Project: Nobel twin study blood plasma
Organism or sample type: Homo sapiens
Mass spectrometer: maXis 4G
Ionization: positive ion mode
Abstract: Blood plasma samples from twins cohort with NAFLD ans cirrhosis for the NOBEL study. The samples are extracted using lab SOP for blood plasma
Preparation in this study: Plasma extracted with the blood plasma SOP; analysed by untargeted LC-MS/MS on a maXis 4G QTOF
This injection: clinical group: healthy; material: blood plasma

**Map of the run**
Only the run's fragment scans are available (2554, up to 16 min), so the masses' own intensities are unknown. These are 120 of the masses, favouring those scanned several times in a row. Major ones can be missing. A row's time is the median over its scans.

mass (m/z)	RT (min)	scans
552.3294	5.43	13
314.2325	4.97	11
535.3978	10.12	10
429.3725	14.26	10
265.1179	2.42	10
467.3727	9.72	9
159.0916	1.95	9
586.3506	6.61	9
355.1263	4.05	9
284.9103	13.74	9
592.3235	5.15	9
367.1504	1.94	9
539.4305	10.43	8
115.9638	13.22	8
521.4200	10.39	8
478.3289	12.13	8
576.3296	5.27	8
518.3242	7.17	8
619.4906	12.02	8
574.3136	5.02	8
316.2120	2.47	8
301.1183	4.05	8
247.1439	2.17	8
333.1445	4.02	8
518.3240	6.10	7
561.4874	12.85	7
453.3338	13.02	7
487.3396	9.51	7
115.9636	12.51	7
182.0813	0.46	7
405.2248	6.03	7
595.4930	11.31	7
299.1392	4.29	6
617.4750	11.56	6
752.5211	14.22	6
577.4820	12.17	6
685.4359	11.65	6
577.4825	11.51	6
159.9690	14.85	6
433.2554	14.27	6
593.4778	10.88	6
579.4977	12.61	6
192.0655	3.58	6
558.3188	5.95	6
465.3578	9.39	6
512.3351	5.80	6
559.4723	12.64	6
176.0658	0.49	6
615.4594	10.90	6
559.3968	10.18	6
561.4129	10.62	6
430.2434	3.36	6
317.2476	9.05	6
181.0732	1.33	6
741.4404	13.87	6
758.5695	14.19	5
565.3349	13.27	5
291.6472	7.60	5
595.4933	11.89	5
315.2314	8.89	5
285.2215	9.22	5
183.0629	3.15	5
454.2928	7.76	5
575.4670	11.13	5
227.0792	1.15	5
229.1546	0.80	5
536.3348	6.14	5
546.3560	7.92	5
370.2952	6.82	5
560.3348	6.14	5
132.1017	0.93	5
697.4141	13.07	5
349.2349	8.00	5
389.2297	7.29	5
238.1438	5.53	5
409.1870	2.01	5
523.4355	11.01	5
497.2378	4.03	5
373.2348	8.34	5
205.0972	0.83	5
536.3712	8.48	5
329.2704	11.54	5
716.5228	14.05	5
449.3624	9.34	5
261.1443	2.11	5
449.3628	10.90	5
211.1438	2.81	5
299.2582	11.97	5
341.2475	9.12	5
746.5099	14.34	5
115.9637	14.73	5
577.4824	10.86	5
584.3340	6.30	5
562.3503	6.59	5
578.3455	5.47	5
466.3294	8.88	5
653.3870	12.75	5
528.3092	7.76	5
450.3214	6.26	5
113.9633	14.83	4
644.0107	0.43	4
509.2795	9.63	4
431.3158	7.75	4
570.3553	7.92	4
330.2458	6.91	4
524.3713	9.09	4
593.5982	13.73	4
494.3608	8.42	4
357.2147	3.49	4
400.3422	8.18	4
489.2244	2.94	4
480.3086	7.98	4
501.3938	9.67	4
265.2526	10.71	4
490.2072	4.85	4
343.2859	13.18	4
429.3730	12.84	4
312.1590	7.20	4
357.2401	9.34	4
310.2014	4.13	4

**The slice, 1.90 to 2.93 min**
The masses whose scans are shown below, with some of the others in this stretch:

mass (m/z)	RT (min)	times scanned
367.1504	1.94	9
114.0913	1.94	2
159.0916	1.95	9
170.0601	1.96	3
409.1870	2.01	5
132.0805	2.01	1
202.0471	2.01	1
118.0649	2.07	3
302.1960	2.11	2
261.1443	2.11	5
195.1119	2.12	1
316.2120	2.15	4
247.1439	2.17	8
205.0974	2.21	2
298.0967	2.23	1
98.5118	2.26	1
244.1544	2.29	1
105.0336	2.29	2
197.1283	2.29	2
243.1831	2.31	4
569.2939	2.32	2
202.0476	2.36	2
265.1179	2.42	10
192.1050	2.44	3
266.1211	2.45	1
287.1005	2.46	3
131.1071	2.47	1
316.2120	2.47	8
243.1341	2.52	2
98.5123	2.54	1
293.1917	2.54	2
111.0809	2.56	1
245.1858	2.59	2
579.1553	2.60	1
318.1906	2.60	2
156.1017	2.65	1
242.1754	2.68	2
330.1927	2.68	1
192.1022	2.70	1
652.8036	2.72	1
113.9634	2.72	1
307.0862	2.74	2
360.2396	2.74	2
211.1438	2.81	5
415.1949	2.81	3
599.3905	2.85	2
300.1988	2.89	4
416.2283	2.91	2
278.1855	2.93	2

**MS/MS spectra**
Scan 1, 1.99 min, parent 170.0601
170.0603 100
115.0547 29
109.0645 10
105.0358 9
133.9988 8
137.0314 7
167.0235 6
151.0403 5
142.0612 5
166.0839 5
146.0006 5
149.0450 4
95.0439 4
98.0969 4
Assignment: Ion formula probably C11H8NO+.

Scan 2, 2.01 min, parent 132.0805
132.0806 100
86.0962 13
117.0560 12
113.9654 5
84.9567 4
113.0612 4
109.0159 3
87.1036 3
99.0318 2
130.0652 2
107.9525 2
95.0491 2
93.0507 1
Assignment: Composition C9H10N+; not identified further. A better scan would help confirm this.

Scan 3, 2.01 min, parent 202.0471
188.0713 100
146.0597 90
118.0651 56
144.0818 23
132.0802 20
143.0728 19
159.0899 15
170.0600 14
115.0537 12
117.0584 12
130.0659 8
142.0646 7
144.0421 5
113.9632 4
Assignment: Ion formula probably C9H9NNaO3+. This ion alone may not settle the call. Much of the strong signal is not assigned to this ion.

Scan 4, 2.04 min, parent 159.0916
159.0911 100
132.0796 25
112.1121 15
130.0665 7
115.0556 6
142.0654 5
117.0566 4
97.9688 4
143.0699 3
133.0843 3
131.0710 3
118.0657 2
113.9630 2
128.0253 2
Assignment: Composition C10H11N2+; not identified further. A better scan would help confirm this.

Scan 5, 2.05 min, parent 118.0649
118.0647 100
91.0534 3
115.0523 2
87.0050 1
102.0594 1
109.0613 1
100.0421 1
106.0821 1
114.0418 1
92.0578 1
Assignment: Composition C8H8N+; not identified further.

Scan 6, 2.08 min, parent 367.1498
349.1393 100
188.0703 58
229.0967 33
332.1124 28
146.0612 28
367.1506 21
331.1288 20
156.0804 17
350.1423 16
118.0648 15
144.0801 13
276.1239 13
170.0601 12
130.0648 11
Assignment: [M+H]+ of C17H22N2O7; probably 1-beta-D-Glucopyranosyl-L-tryptophan, NC(Cc1cn(C2OC(CO)C(O)C(O)C2O)c2ccccc12)C(=O)O or a near isomer. Confidence 0.82.
Peak assignments: 367.1506 precursor | 349.1393 C17H21N2O6+ (loss of H2O) | 332.1124 C17H18NO6+ (loss of H2O + NH3) | 331.1288 C17H19N2O5+ (loss of 2 H2O) | 229.0967 C13H13N2O2+ | 188.0703 C11H10NO2+ | 170.0601 C11H8NO+ | 156.0804 C11H10N+ | 144.0801 C10H10N+ | 130.0648 C9H8N+ | 118.0648 C8H8N+

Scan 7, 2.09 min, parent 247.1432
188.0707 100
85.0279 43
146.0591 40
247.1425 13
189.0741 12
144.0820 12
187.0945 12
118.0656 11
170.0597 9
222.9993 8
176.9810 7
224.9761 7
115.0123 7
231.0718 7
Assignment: Ion formula probably C14H19N2O2+. Confidence 0.66.
Ranked candidates: Hypaphorine, C[N+](C)(C)C(Cc1c[nH]c2ccccc12)C(=O)O as [M]+ 0.26 | 3-(1H-indol-3-yl)-2-(propan-2-ylamino)propanoic acid, CC(C)NC(Cc1c[nH]c2ccccc12)C(=O)O as [M+H]+ 0.05 | none of these 0.69
Peak assignments: 247.1425 precursor | 188.0707 C11H10NO2+ (loss of C3H9N) | 170.0597 C11H8NO+ | 146.0591 C9H8NO+ | 118.0656 C8H8N+ | 85.0279 C4H5O2+

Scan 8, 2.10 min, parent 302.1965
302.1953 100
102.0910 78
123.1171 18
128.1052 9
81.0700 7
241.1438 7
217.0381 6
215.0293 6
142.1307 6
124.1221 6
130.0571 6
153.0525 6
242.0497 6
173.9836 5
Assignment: Likely formula C15H27NO5 ([M+H]+, ion C15H28NO5+). A better scan would help confirm this. Confidence 0.76.
Ranked candidates for C15H27NO5 [M+H]+: CC1(C)CC(OC(=O)CCC(=O)O)CC(C)(C)N1CCO 0.22 | CCON1C(C)(C)CC(OC(=O)CCC(=O)O)CC1(C)C 0.04 | none of these 0.74
Peak assignments: 302.1953 precursor | 241.1438 C13H21O4+ (loss of C2H7NO) | 123.1171 C9H15+ | 102.0910 C5H12NO+ | 81.0700 C6H9+

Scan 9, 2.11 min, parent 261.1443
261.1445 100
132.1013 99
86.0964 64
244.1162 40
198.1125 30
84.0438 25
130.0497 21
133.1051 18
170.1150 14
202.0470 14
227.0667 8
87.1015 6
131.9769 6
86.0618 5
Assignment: [M+H]+ of C11H20N2O5; probably gamma-Glutamylleucine, CC(C)CC(NC(=O)CCC(N)C(=O)O)C(=O)O or a near isomer. Confidence 0.81. Likely class: Carboxylic acids and derivatives. A better scan would help confirm this.
Ranked candidates for C11H20N2O5 [M+H]+: gamma-Glutamylleucine, CC(C)CC(NC(=O)CCC(N)C(=O)O)C(=O)O 0.39 | gamma-Glu-Ile, CCC(C)C(NC(=O)CCC(N)C(=O)O)C(=O)O 0.16 | Glu-Leu, CC(C)CC(NC(=O)C(N)CCC(=O)O)C(=O)O 0.03 | 2-[[(4S)-4-amino-4-carboxybutanoyl]amino]hexanoic acid, CCCCC(NC(=O)CCC(N)C(=O)O)C(=O)O 0.03 | none of these 0.39
Peak assignments: 261.1445 precursor | 198.1125 C10H16NO3+ (loss of CH5NO2) | 132.1013 C6H14NO2+ | 130.0497 C5H8NO3+ | 86.0964 C5H12N+ | 84.0438 C4H6NO+

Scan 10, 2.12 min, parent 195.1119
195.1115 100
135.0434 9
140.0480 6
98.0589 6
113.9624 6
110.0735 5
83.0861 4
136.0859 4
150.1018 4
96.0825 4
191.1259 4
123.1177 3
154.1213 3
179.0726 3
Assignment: Ion formula probably C10H15N2O2+. A better scan would help confirm this.

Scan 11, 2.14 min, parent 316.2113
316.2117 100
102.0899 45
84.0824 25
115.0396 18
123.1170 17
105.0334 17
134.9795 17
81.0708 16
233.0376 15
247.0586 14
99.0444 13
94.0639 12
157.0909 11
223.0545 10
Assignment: Ion formula probably C16H30NO5+. A better scan would help confirm this.

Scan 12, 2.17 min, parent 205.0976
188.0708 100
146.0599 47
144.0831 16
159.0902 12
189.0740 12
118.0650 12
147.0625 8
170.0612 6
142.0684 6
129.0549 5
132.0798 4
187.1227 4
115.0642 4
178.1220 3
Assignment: [M+H]+ of C11H12N2O2, probably Tryptophan, NC(Cc1c[nH]c2ccccc12)C(=O)O. Confidence 0.87. Likely class: Indoles and derivatives. A better scan would help confirm this.
Ranked candidates for C11H12N2O2 [M+H]+: Tryptophan, NC(Cc1c[nH]c2ccccc12)C(=O)O 0.87 | none of these 0.13
Peak assignments: 188.0708 C11H10NO2+ (loss of NH3) | 146.0599 C9H8NO+ (loss of C2H5NO) | 132.0798 C9H10N+ (*Cc1c[nH]c2ccccc12) | 118.0650 C8H8N+ (*c1c[nH]c2ccccc12)

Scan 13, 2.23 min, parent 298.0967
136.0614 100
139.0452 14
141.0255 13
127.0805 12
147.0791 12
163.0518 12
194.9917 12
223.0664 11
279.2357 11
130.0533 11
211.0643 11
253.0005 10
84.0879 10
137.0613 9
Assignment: Ion formula probably C11H16N5O3S+. Confidence 0.66.
Peak assignments: 211.0643 C8H11N4OS+ (loss of C3H5NO2) | 147.0791 C8H9N3+• | 139.0452 C7H9NS+• | 136.0614 C5H6N5+ | 130.0533 C8H6N2+•

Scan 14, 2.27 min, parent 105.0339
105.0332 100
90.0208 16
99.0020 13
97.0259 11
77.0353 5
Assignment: Composition C7H5O+; not identified further. A better scan would help confirm this.

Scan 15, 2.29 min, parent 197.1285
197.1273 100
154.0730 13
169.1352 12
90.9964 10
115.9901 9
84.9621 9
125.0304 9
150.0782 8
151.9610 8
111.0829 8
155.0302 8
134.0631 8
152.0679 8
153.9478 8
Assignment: Ion formula probably C10H17N2O2+.

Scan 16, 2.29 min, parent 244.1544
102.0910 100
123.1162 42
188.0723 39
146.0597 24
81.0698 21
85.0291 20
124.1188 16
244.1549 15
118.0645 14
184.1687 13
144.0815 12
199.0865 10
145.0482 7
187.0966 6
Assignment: Ion formula probably C12H22NO4+. Confidence 0.80.
Peak assignments: 244.1549 precursor | 187.0966 C9H15O4+ (loss of C3H7N) | 146.0597 C9H8NO+ | 144.0815 C10H10N+ | 123.1162 C9H15+ | 118.0645 C8H8N+ | 102.0910 C5H12NO+ | 85.0291 C4H5O2+ | 81.0698 C6H9+

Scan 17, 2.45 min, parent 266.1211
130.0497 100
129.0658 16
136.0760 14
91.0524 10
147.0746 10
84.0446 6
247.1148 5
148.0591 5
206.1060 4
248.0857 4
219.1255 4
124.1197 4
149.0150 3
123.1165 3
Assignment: Ion formula probably C13H17N2O4+. What was isolated is the M+1 isotope of that ion. Confidence 0.56.

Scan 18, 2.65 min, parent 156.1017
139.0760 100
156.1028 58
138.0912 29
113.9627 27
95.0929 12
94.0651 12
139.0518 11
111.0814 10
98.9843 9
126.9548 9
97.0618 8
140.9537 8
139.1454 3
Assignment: Ion formula probably C8H14NO2+. Confidence 0.87.
Peak assignments: 156.1028 precursor | 139.0760 C8H11O2+ (loss of NH3) | 138.0912 C8H12NO+ (loss of H2O) | 94.0651 C6H8N+ (loss of C2H6O2)

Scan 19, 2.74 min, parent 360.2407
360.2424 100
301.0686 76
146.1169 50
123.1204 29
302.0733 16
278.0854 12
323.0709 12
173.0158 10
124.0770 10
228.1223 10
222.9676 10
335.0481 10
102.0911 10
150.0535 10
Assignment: Small ions: 102.0911 C5H12NO+.

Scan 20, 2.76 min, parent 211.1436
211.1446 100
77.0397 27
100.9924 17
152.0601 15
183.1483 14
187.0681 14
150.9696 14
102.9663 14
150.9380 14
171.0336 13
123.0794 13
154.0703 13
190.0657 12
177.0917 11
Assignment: Composition C11H19N2O2+; not identified further. A better scan would help confirm this.

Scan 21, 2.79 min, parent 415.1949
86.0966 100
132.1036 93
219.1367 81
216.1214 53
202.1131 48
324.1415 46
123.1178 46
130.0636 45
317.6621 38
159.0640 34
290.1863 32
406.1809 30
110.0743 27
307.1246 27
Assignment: Small ions: 86.0966 C5H12N+. Often a marker: 86.0966 (leucine or isoleucine immonium); isomers are possible.

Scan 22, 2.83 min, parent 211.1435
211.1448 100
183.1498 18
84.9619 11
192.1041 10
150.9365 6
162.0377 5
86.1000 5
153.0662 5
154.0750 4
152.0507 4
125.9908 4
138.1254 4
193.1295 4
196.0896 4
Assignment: Likely formula C11H18N2O2 ([M+H]+, ion C11H19N2O2+).

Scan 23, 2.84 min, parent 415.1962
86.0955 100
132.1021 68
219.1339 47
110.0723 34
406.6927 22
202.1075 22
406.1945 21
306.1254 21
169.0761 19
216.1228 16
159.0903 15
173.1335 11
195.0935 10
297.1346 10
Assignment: Small ions: 132.1021 C6H14NO2+.

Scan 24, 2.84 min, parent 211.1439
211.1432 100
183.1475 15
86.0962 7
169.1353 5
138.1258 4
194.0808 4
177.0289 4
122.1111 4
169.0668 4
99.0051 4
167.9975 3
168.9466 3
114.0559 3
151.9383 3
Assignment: Likely formula C11H18N2O2 ([M+H]+, ion C11H19N2O2+).

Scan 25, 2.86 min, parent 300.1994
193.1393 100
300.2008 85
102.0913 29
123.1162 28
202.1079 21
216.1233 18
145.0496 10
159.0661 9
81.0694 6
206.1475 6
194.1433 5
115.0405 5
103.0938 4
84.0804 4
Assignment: Small ions: 123.1162 C9H15+, 102.0913 C5H12NO+, 81.0694 C6H9+.

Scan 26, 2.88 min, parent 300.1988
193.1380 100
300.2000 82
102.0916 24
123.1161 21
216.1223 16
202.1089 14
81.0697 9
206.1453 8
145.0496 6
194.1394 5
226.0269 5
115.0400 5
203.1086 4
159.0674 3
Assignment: Small ions: 123.1161 C9H15+, 102.0916 C5H12NO+, 81.0697 C6H9+.

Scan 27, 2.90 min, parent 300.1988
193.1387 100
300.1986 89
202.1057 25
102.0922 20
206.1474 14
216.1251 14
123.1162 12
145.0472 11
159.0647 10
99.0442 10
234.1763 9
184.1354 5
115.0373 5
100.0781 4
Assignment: Small ions: 123.1162 C9H15+, 99.0442 C5H7O2+.

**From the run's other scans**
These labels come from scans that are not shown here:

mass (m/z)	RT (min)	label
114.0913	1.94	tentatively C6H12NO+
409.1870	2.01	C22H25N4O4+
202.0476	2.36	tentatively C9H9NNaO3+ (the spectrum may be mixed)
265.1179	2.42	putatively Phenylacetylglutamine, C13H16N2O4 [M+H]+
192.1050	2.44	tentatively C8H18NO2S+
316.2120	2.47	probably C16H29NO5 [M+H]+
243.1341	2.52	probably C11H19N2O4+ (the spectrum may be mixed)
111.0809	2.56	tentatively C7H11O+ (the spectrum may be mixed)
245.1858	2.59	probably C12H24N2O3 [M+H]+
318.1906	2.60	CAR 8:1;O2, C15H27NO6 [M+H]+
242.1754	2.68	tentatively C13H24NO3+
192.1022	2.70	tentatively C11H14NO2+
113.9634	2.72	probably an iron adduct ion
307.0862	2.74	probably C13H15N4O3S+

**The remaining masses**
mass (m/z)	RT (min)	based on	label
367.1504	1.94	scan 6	likely 1-beta-D-Glucopyranosyl-L-tryptophan or an isomer, C17H22N2O7 [M+H]+
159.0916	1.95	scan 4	probably C10H11N2+
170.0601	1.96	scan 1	tentatively C11H8NO+
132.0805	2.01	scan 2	probably C9H10N+
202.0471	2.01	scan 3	tentatively C9H9NNaO3+ (the spectrum may be mixed)
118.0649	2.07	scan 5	probably C8H8N+
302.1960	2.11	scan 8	probably C15H27NO5 [M+H]+
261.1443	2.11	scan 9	likely gamma-Glutamylleucine or an isomer, C11H20N2O5 [M+H]+
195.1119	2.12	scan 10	tentatively C10H15N2O2+
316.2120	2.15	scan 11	tentatively C16H30NO5+
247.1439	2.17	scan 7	tentatively C14H19N2O2+
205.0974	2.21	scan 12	likely Tryptophan, C11H12N2O2 [M+H]+
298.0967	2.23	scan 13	tentatively C11H16N5O3S+
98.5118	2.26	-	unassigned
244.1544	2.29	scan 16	tentatively C12H22NO4+
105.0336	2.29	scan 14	probably C7H5O+
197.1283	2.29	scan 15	tentatively C10H17N2O2+
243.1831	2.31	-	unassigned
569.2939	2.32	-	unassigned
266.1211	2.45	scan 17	perhaps an isotope peak of C13H17N2O4+
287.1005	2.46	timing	probably [M+Na]+ of the molecule that gives 265.1179 (putatively Phenylacetylglutamine)
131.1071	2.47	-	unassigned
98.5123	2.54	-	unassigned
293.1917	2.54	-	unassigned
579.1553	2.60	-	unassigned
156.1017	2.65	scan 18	tentatively C8H14NO2+
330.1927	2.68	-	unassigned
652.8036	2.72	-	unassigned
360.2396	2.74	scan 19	unassigned
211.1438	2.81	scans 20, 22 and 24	probably C11H18N2O2 [M+H]+
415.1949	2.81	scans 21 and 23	unassigned
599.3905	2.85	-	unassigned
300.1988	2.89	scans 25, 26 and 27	unassigned
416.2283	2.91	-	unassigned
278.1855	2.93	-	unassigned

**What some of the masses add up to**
- At 2.42 min, 2 masses probably come from one molecule, putatively Phenylacetylglutamine (C13H16N2O4): 265.1179 [M+H]+ and 287.1005 [M+Na]+.